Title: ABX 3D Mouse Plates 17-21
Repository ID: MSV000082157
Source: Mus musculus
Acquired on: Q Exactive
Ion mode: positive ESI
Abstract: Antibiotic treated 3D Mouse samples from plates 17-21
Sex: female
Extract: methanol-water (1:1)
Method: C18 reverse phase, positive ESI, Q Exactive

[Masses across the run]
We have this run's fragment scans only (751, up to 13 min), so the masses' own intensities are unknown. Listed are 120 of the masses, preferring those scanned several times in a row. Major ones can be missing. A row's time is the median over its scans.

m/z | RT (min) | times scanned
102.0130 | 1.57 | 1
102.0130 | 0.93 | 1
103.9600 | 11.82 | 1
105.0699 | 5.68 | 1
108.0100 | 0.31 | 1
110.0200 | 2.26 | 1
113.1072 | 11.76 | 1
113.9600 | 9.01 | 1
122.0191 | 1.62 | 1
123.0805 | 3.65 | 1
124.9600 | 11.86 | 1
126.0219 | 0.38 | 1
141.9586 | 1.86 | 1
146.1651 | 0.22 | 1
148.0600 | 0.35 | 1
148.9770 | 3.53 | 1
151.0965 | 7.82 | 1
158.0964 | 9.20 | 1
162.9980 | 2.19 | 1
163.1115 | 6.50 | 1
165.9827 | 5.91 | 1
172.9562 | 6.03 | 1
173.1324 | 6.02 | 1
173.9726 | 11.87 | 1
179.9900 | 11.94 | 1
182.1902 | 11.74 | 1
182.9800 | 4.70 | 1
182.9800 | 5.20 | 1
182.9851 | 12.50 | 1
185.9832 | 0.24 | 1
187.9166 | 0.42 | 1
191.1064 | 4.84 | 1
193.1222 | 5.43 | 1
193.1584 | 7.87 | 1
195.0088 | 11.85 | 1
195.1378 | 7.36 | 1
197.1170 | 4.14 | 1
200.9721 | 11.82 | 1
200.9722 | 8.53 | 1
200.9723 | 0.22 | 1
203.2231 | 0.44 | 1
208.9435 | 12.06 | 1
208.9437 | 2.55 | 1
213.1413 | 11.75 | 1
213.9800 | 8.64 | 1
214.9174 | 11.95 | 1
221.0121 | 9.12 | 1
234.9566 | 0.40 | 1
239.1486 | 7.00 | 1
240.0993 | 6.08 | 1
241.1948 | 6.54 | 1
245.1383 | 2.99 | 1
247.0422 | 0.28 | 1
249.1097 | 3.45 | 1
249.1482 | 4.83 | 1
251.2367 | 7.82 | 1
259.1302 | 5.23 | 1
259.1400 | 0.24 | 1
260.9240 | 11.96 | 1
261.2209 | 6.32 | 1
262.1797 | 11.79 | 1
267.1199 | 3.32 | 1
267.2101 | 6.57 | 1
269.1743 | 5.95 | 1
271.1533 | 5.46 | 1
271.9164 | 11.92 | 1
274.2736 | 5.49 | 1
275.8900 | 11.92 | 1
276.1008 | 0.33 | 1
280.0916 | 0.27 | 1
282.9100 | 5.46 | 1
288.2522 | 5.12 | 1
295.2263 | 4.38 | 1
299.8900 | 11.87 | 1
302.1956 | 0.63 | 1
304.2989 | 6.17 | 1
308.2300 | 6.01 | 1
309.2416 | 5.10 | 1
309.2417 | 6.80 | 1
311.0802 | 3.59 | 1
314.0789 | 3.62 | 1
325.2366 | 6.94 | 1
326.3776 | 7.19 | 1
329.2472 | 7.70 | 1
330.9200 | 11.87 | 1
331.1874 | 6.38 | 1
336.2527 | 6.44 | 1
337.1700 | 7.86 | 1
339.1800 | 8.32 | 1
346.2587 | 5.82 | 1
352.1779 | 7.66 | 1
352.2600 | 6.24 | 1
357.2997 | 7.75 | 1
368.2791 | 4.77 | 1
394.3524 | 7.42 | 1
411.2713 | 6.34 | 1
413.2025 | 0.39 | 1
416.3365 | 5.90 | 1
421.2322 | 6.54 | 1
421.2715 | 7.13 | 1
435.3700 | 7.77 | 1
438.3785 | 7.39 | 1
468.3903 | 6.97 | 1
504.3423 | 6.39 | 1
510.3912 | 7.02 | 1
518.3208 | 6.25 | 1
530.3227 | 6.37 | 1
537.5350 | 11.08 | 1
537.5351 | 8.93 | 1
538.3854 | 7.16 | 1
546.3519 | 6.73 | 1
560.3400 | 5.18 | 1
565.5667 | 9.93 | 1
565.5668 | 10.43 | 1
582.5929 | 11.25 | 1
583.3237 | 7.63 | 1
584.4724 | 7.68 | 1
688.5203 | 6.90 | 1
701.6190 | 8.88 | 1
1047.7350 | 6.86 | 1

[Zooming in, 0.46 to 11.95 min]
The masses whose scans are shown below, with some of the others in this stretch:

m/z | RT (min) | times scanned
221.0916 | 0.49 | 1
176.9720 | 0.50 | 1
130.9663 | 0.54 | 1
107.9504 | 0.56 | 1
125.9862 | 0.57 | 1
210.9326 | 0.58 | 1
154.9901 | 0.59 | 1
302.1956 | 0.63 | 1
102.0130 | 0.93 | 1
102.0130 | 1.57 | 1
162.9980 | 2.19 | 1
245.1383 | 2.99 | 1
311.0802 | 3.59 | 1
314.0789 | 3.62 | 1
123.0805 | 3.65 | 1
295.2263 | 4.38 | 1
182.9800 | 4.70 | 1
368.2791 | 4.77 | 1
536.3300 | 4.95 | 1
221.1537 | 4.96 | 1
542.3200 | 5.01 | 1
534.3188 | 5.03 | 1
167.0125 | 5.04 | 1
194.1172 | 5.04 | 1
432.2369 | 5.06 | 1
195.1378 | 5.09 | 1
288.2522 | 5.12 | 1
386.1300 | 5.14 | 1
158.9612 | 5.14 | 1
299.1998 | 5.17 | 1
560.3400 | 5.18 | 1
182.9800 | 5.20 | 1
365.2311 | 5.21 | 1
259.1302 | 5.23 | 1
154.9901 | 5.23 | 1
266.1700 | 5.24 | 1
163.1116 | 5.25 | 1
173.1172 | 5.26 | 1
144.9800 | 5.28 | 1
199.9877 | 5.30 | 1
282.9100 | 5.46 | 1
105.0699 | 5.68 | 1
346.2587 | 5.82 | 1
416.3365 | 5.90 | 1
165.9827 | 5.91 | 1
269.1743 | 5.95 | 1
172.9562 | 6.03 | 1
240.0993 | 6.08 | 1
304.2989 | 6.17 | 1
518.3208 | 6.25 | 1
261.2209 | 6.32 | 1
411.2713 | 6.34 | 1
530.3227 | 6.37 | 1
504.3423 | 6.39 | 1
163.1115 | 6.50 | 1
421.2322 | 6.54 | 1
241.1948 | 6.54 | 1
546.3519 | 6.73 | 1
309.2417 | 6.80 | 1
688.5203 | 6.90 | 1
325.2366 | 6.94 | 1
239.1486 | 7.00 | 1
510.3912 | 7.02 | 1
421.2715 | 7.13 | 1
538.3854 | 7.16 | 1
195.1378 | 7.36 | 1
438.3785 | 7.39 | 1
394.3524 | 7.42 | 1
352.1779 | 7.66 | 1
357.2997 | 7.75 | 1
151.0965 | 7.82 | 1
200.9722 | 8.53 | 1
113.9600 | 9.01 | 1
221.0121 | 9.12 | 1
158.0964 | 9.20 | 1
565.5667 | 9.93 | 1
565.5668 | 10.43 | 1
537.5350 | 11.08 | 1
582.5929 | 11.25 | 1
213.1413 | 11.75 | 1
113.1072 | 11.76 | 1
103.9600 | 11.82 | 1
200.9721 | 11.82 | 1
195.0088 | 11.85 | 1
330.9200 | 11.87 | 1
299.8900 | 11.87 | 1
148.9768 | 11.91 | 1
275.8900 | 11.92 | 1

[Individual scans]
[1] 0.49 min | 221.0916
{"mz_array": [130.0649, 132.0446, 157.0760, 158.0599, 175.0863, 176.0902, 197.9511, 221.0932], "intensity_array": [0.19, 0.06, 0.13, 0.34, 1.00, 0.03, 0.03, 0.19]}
[M+H]+ of C11H12N2O3; best candidate, uncertain: Oxindolylalanine, NC(CC1C(=O)Nc2ccccc21)C(=O)O. (p = 0.64). Likely class: Indoles and derivatives.
Fragment ions: 130.0649 = C9H8N+ (loss of C2H5NO3); 132.0446 = C8H6NO+ (loss of C3H7NO2); 157.0760 = C10H9N2+ (loss of CH2O2 + H2O); 158.0599 = C10H8NO+ (loss of CH5NO2); 175.0863 = C10H11N2O+ (loss of CH2O2); 221.0932 = precursor
Structure candidates for C11H12N2O3 [M+H]+, most likely first: Oxindolylalanine, NC(CC1C(=O)Nc2ccccc21)C(=O)O (0.64); O=C(O)C1CC2c3ccccc3NOC2N1 (0.04); 2-(3-amino-2-oxo-3,4-dihydro-1H-quinolin-4-yl)acetic acid, NC1C(=O)Nc2ccccc2C1CC(=O)O (0.04); O=C(O)C1CC2(O)c3ccccc3NC2N1 (0.03); other (0.25)

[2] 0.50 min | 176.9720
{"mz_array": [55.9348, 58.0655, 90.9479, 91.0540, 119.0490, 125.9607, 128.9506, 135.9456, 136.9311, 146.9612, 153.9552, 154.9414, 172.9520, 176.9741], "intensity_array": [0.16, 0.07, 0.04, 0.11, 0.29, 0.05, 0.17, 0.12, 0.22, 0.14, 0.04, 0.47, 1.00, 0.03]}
Likely inorganic or metal-containing ion. (p = 0.80)

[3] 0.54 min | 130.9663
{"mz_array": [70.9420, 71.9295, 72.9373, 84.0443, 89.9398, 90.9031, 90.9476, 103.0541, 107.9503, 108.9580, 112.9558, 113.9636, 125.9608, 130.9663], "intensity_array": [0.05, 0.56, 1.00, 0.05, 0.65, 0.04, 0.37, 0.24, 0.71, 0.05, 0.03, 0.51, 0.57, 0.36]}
Likely inorganic or metal-containing ion. (p = 0.80)

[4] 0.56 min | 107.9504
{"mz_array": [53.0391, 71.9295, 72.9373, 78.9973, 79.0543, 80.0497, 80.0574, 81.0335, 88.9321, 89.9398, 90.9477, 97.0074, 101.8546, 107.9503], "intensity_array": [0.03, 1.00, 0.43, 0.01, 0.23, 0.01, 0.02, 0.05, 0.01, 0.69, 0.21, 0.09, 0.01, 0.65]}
Likely inorganic or metal-containing ion. (p = 0.80)

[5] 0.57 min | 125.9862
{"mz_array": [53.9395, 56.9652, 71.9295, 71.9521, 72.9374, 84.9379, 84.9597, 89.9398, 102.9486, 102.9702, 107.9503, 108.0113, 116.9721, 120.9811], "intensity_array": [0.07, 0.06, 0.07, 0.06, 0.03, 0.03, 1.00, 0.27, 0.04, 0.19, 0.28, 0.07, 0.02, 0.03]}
Likely inorganic or metal-containing ion. (p = 0.80)

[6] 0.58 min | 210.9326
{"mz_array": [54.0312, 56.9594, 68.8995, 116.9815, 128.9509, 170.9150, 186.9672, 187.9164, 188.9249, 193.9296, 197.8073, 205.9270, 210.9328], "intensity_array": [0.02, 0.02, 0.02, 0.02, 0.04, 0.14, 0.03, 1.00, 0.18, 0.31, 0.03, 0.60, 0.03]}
Likely inorganic or metal-containing ion. (p = 0.80)

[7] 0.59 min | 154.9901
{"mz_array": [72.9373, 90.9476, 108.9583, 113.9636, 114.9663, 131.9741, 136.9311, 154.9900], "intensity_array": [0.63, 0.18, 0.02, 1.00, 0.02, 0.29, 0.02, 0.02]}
Likely inorganic or metal-containing ion. (p = 0.80)

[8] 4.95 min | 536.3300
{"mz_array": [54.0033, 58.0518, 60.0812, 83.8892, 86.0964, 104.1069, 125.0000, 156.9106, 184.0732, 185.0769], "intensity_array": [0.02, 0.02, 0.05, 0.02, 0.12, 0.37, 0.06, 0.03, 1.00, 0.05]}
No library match. No formula scored well. Fragments with one fitting formula: 104.1069 C5H14NO+, 86.0964 C5H12N+, 60.0812 C3H10N+.

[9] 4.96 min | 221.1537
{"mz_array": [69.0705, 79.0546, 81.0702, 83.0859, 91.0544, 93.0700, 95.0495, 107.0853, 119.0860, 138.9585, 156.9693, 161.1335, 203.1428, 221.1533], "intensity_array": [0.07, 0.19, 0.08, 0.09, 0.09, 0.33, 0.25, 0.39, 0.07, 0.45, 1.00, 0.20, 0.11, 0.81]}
Composition C14H21O2+; not identified further.

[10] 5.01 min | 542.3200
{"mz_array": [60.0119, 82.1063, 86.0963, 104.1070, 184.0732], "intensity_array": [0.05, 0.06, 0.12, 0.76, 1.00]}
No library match. Formula candidates: C26H50NNaO7P+, score 0.47. Fragments with one fitting formula: 104.1070 C5H14NO+, 86.0963 C5H12N+.

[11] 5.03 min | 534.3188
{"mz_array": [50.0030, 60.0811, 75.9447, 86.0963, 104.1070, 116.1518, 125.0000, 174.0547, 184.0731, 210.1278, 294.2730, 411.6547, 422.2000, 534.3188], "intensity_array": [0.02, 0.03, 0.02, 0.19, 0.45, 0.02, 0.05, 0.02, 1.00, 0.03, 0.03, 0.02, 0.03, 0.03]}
Probably PC 18:2, C26H48NO8P, as [M+H]+. (p = 0.70).
Fragment ions: 86.0963 = C5H12N+; 104.1070 = C5H14NO+; 125.0000 = C2H6O4P+; 184.0731 = C5H15NO4P+; 534.3188 = precursor

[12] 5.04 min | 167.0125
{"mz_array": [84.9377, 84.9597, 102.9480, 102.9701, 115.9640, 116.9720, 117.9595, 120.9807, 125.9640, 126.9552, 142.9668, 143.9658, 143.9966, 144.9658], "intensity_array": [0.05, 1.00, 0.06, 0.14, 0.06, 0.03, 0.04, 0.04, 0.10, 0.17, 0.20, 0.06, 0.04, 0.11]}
Likely inorganic or metal-containing ion. (p = 0.80)

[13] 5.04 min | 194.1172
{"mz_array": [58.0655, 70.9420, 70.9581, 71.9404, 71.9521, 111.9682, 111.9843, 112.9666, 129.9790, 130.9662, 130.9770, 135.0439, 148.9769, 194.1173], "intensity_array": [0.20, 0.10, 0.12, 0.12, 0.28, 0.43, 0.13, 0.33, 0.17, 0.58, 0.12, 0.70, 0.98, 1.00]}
Composition C11H16NO2+; not identified further. Some main peaks are unassigned, so the spectrum may be mixed.

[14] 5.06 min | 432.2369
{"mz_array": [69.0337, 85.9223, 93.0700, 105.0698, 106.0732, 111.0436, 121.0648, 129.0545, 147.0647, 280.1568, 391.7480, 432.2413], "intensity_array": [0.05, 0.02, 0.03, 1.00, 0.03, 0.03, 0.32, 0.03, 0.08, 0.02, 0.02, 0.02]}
Best ion formula, uncertain: C24H34NO6+. (p = 0.85).
Fragment ions: 69.0337 = C4H5O+; 105.0698 = C8H9+; 121.0648 = C8H9O+; 147.0647 = C6H11O4+; 432.2413 = precursor

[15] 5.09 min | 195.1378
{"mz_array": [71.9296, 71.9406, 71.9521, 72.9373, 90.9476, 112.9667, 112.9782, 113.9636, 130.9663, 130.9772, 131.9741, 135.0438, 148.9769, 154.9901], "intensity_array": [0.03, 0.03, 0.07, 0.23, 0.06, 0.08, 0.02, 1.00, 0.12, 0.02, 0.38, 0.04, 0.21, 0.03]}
Ion C12H19O2+, likely [M+H]+ of C12H18O2; structure open. Some main peaks are unassigned, so the spectrum may be mixed.

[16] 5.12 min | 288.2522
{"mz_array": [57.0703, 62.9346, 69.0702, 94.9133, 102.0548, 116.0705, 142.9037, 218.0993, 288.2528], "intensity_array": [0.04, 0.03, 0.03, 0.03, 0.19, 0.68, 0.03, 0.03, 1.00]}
[M+H]+ of C16H33NO3; probably 2-(dodecylamino)-3-hydroxybutanoic acid, CCCCCCCCCCCCNC(C(=O)O)C(C)O or a near isomer. (p = 0.78).
Fragment ions: 57.0703 = C4H9+; 69.0702 = C5H9+; 102.0548 = C4H8NO2+; 116.0705 = C5H10NO2+; 288.2528 = precursor
Structure candidates for C16H33NO3 [M+H]+, most likely first: 2-(dodecylamino)-3-hydroxybutanoic acid, CCCCCCCCCCCCNC(C(=O)O)C(C)O (0.34); 3-[2-hydroxydodecyl(methyl)amino]propanoic acid, CCCCCCCCCCC(O)CN(C)CCC(=O)O (0.06); other (0.60)

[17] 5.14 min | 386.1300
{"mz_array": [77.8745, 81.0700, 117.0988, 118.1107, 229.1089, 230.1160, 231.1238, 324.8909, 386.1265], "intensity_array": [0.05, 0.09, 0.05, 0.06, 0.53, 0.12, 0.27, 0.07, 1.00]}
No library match. No formula scored well. Fragments with one fitting formula: 81.0700 C6H9+.

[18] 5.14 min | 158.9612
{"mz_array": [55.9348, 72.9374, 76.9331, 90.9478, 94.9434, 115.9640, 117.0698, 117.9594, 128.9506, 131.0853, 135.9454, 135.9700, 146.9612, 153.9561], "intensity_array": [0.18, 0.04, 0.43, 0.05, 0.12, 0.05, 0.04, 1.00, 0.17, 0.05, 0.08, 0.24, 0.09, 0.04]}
Likely inorganic or metal-containing ion. (p = 0.80)

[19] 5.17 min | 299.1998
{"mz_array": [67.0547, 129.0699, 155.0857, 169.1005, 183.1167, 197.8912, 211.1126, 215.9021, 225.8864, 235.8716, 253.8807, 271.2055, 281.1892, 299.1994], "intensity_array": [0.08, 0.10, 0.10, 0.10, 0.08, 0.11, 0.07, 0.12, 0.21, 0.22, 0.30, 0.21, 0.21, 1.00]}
Best ion formula, uncertain: C20H27O2+.

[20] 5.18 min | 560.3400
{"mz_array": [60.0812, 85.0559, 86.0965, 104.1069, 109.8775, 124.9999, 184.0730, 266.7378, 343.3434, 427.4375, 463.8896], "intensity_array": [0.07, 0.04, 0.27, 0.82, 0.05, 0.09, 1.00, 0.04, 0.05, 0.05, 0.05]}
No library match. Formula candidates: C26H51NNaO10+, score 0.49. Fragments with one fitting formula: 104.1069 C5H14NO+, 86.0965 C5H12N+, 60.0812 C3H10N+.

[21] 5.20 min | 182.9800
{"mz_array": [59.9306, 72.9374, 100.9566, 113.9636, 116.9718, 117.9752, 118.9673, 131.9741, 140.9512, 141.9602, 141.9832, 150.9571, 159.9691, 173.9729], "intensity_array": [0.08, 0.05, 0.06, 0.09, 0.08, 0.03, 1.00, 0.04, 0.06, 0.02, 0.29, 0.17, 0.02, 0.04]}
Likely inorganic or metal-containing ion. (p = 0.80)

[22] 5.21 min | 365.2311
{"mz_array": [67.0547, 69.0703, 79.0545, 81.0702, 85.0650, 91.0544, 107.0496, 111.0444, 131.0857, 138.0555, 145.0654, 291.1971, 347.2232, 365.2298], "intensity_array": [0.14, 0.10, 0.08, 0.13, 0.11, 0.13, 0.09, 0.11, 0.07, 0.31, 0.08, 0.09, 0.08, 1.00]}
Composition C21H33O5+; not identified further. This scan alone may not settle the call. (p = 0.90).
Fragment ions: 67.0547 = C5H7+; 69.0703 = C5H9+; 79.0545 = C6H7+; 81.0702 = C6H9+; 85.0650 = C5H9O+; 91.0544 = C7H7+; 107.0496 = C7H7O+; 111.0444 = C6H7O2+; 131.0857 = C10H11+; 145.0654 = C10H9O+; 365.2298 = precursor

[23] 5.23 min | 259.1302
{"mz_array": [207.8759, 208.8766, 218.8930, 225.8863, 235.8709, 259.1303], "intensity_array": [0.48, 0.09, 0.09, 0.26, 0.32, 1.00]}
Likely inorganic or metal-containing ion. (p = 0.80)

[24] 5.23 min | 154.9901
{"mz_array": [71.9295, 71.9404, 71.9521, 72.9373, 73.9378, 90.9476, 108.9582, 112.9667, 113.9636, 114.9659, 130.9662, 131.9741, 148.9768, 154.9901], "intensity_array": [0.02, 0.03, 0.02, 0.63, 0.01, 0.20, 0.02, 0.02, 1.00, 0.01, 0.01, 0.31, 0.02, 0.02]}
Likely inorganic or metal-containing ion. (p = 0.80)

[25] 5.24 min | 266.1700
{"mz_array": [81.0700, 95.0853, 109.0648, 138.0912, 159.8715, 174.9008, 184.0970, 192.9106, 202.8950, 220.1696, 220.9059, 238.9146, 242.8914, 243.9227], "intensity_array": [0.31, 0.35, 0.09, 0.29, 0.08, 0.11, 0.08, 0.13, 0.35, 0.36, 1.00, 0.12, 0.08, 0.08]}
Likely inorganic or metal-containing ion. This scan alone may not settle the call. (p = 0.78)

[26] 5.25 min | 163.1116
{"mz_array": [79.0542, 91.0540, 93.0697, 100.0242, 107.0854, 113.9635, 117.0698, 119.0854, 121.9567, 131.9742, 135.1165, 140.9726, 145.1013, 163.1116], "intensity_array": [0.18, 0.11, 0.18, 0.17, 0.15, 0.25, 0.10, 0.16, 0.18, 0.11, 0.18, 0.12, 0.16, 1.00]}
Best ion formula, uncertain: C11H15O+. (p = 0.79).
Fragment ions: 79.0542 = C6H7+ (loss of C5H8O); 91.0540 = C7H7+ (loss of C4H8O); 93.0697 = C7H9+ (loss of C4H6O); 107.0854 = C8H11+ (loss of C3H4O); 117.0698 = C9H9+ (loss of C2H6O); 119.0854 = C9H11+ (loss of C2H4O); 135.1165 = C10H15+ (loss of CO); 145.1013 = C11H13+ (loss of H2O); 163.1116 = precursor
Structure candidates for C11H16O2 [M+H-H2O]+, most likely first: Dihydroactinidiolide, CC1(C)CCCC2(C)OC(=O)C=C12 (0.14); other (0.86)

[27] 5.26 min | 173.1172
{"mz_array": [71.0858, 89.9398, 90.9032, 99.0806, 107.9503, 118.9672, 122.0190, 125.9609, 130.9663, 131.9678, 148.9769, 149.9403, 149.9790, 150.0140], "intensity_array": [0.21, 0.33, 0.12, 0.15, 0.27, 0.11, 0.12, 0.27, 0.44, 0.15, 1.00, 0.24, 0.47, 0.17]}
Composition C9H17O3+; not identified further. This scan alone may not settle the call. Some main peaks are unassigned, so the spectrum may be mixed.

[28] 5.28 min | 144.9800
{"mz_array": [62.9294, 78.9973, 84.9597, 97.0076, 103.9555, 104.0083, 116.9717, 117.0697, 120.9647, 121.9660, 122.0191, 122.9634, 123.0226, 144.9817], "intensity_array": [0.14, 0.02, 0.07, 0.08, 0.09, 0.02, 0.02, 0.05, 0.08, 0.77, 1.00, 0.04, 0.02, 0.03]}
Likely inorganic or metal-containing ion. (p = 0.80)

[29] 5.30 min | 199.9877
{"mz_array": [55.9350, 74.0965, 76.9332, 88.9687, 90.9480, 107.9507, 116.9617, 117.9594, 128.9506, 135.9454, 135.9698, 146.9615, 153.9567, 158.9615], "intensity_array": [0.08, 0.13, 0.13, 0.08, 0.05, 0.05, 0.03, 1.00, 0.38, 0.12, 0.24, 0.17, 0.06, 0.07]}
Likely inorganic or metal-containing ion. (p = 0.80)

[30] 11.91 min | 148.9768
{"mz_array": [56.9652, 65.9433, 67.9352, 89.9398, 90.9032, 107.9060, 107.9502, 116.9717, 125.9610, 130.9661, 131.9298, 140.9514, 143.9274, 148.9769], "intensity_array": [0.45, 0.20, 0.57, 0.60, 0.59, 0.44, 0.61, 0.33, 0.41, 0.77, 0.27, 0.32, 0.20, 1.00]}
Likely inorganic or metal-containing ion. (p = 0.65)

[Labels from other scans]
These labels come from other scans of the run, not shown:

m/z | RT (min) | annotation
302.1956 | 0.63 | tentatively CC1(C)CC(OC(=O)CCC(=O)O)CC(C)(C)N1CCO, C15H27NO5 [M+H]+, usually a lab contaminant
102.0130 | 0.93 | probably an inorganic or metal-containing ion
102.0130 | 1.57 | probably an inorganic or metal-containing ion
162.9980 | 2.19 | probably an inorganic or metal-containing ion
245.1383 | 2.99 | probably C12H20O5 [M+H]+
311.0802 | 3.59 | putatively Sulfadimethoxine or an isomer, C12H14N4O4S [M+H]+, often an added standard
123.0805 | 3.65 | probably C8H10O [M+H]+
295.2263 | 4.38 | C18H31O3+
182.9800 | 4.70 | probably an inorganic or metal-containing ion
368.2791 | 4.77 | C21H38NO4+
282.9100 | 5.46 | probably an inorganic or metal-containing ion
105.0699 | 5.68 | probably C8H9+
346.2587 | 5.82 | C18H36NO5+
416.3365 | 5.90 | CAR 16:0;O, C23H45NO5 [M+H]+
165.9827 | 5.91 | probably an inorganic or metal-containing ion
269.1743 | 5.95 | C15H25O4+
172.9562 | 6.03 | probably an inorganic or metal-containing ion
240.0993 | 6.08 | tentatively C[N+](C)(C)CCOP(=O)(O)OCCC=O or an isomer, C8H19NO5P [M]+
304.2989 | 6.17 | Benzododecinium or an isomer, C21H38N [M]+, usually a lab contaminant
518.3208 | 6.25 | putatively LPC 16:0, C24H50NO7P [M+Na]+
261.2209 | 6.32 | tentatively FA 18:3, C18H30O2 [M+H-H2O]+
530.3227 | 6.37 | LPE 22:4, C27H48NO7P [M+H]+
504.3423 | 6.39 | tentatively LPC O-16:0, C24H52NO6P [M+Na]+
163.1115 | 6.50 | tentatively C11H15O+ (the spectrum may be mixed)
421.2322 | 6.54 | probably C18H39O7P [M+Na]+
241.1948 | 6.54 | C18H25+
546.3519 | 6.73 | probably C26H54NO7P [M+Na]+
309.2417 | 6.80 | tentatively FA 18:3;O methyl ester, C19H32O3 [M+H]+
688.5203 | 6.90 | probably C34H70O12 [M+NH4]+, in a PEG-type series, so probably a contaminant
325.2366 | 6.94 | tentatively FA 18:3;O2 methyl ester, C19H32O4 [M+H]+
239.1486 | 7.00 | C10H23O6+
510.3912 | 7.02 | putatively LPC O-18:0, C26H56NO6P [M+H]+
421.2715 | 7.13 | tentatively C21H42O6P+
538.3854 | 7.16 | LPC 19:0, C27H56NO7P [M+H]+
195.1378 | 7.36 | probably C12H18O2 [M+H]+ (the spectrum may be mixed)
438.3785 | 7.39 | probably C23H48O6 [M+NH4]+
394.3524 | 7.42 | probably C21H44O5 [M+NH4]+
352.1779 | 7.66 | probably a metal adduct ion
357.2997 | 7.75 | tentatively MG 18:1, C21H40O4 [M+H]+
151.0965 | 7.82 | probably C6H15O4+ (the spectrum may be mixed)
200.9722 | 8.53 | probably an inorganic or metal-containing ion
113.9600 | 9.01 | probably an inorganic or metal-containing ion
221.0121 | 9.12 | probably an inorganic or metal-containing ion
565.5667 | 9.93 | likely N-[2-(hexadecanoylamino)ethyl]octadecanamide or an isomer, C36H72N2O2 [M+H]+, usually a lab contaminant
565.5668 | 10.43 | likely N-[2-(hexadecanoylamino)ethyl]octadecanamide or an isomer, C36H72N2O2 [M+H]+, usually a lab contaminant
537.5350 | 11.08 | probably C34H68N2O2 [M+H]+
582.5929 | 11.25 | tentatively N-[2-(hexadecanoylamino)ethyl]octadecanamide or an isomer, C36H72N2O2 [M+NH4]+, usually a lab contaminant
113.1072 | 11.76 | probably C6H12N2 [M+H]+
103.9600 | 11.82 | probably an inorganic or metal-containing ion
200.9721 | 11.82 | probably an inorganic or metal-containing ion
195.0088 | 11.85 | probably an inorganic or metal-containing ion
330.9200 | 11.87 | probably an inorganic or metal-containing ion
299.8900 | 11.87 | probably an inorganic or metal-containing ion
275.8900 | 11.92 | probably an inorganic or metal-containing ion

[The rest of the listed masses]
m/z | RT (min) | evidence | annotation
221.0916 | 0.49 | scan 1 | tentatively Oxindolylalanine, C11H12N2O3 [M+H]+
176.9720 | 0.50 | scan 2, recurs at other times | probably an inorganic or metal-containing ion (perhaps background, or a peak's tail)
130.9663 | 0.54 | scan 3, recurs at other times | probably an inorganic or metal-containing ion (perhaps background, or a peak's tail)
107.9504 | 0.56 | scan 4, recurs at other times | probably an inorganic or metal-containing ion (perhaps background, or a peak's tail)
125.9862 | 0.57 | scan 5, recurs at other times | probably an inorganic or metal-containing ion (perhaps background, or a peak's tail)
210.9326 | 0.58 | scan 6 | probably an inorganic or metal-containing ion
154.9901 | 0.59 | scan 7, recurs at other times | probably an inorganic or metal-containing ion (perhaps background, or a peak's tail)
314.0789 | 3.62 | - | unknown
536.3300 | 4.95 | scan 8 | unknown
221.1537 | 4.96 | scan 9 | probably C14H21O2+
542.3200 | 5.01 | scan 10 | unknown
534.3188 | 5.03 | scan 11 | likely PC 18:2, C26H48NO8P [M+H]+
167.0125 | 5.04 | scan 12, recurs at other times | probably an inorganic or metal-containing ion (perhaps background, or a peak's tail)
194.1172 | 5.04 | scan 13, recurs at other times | probably C11H16NO2+ (the spectrum may be mixed) (perhaps background, or a peak's tail)
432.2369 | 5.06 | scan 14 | tentatively C24H34NO6+
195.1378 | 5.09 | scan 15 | probably C12H18O2 [M+H]+ (the spectrum may be mixed)
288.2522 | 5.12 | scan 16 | likely 2-(dodecylamino)-3-hydroxybutanoic acid or an isomer, C16H33NO3 [M+H]+
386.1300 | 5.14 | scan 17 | unknown
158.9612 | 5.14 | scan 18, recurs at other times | probably an inorganic or metal-containing ion (perhaps background, or a peak's tail)
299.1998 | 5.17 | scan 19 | tentatively C20H27O2+
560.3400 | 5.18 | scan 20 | unknown
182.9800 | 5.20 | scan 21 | probably an inorganic or metal-containing ion
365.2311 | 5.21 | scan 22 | probably C21H33O5+
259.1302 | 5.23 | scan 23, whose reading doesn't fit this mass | unknown
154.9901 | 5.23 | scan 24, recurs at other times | probably an inorganic or metal-containing ion (perhaps background, or a peak's tail)
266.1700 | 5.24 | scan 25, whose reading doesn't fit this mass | unknown
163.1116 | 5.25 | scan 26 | tentatively C11H15O+
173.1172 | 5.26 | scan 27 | probably C9H17O3+ (the spectrum may be mixed)
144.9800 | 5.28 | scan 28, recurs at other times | probably an inorganic or metal-containing ion (perhaps background, or a peak's tail)
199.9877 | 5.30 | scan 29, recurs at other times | probably an inorganic or metal-containing ion (perhaps background, or a peak's tail)
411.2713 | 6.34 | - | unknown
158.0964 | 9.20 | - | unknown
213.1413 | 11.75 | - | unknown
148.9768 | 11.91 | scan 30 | probably an inorganic or metal-containing ion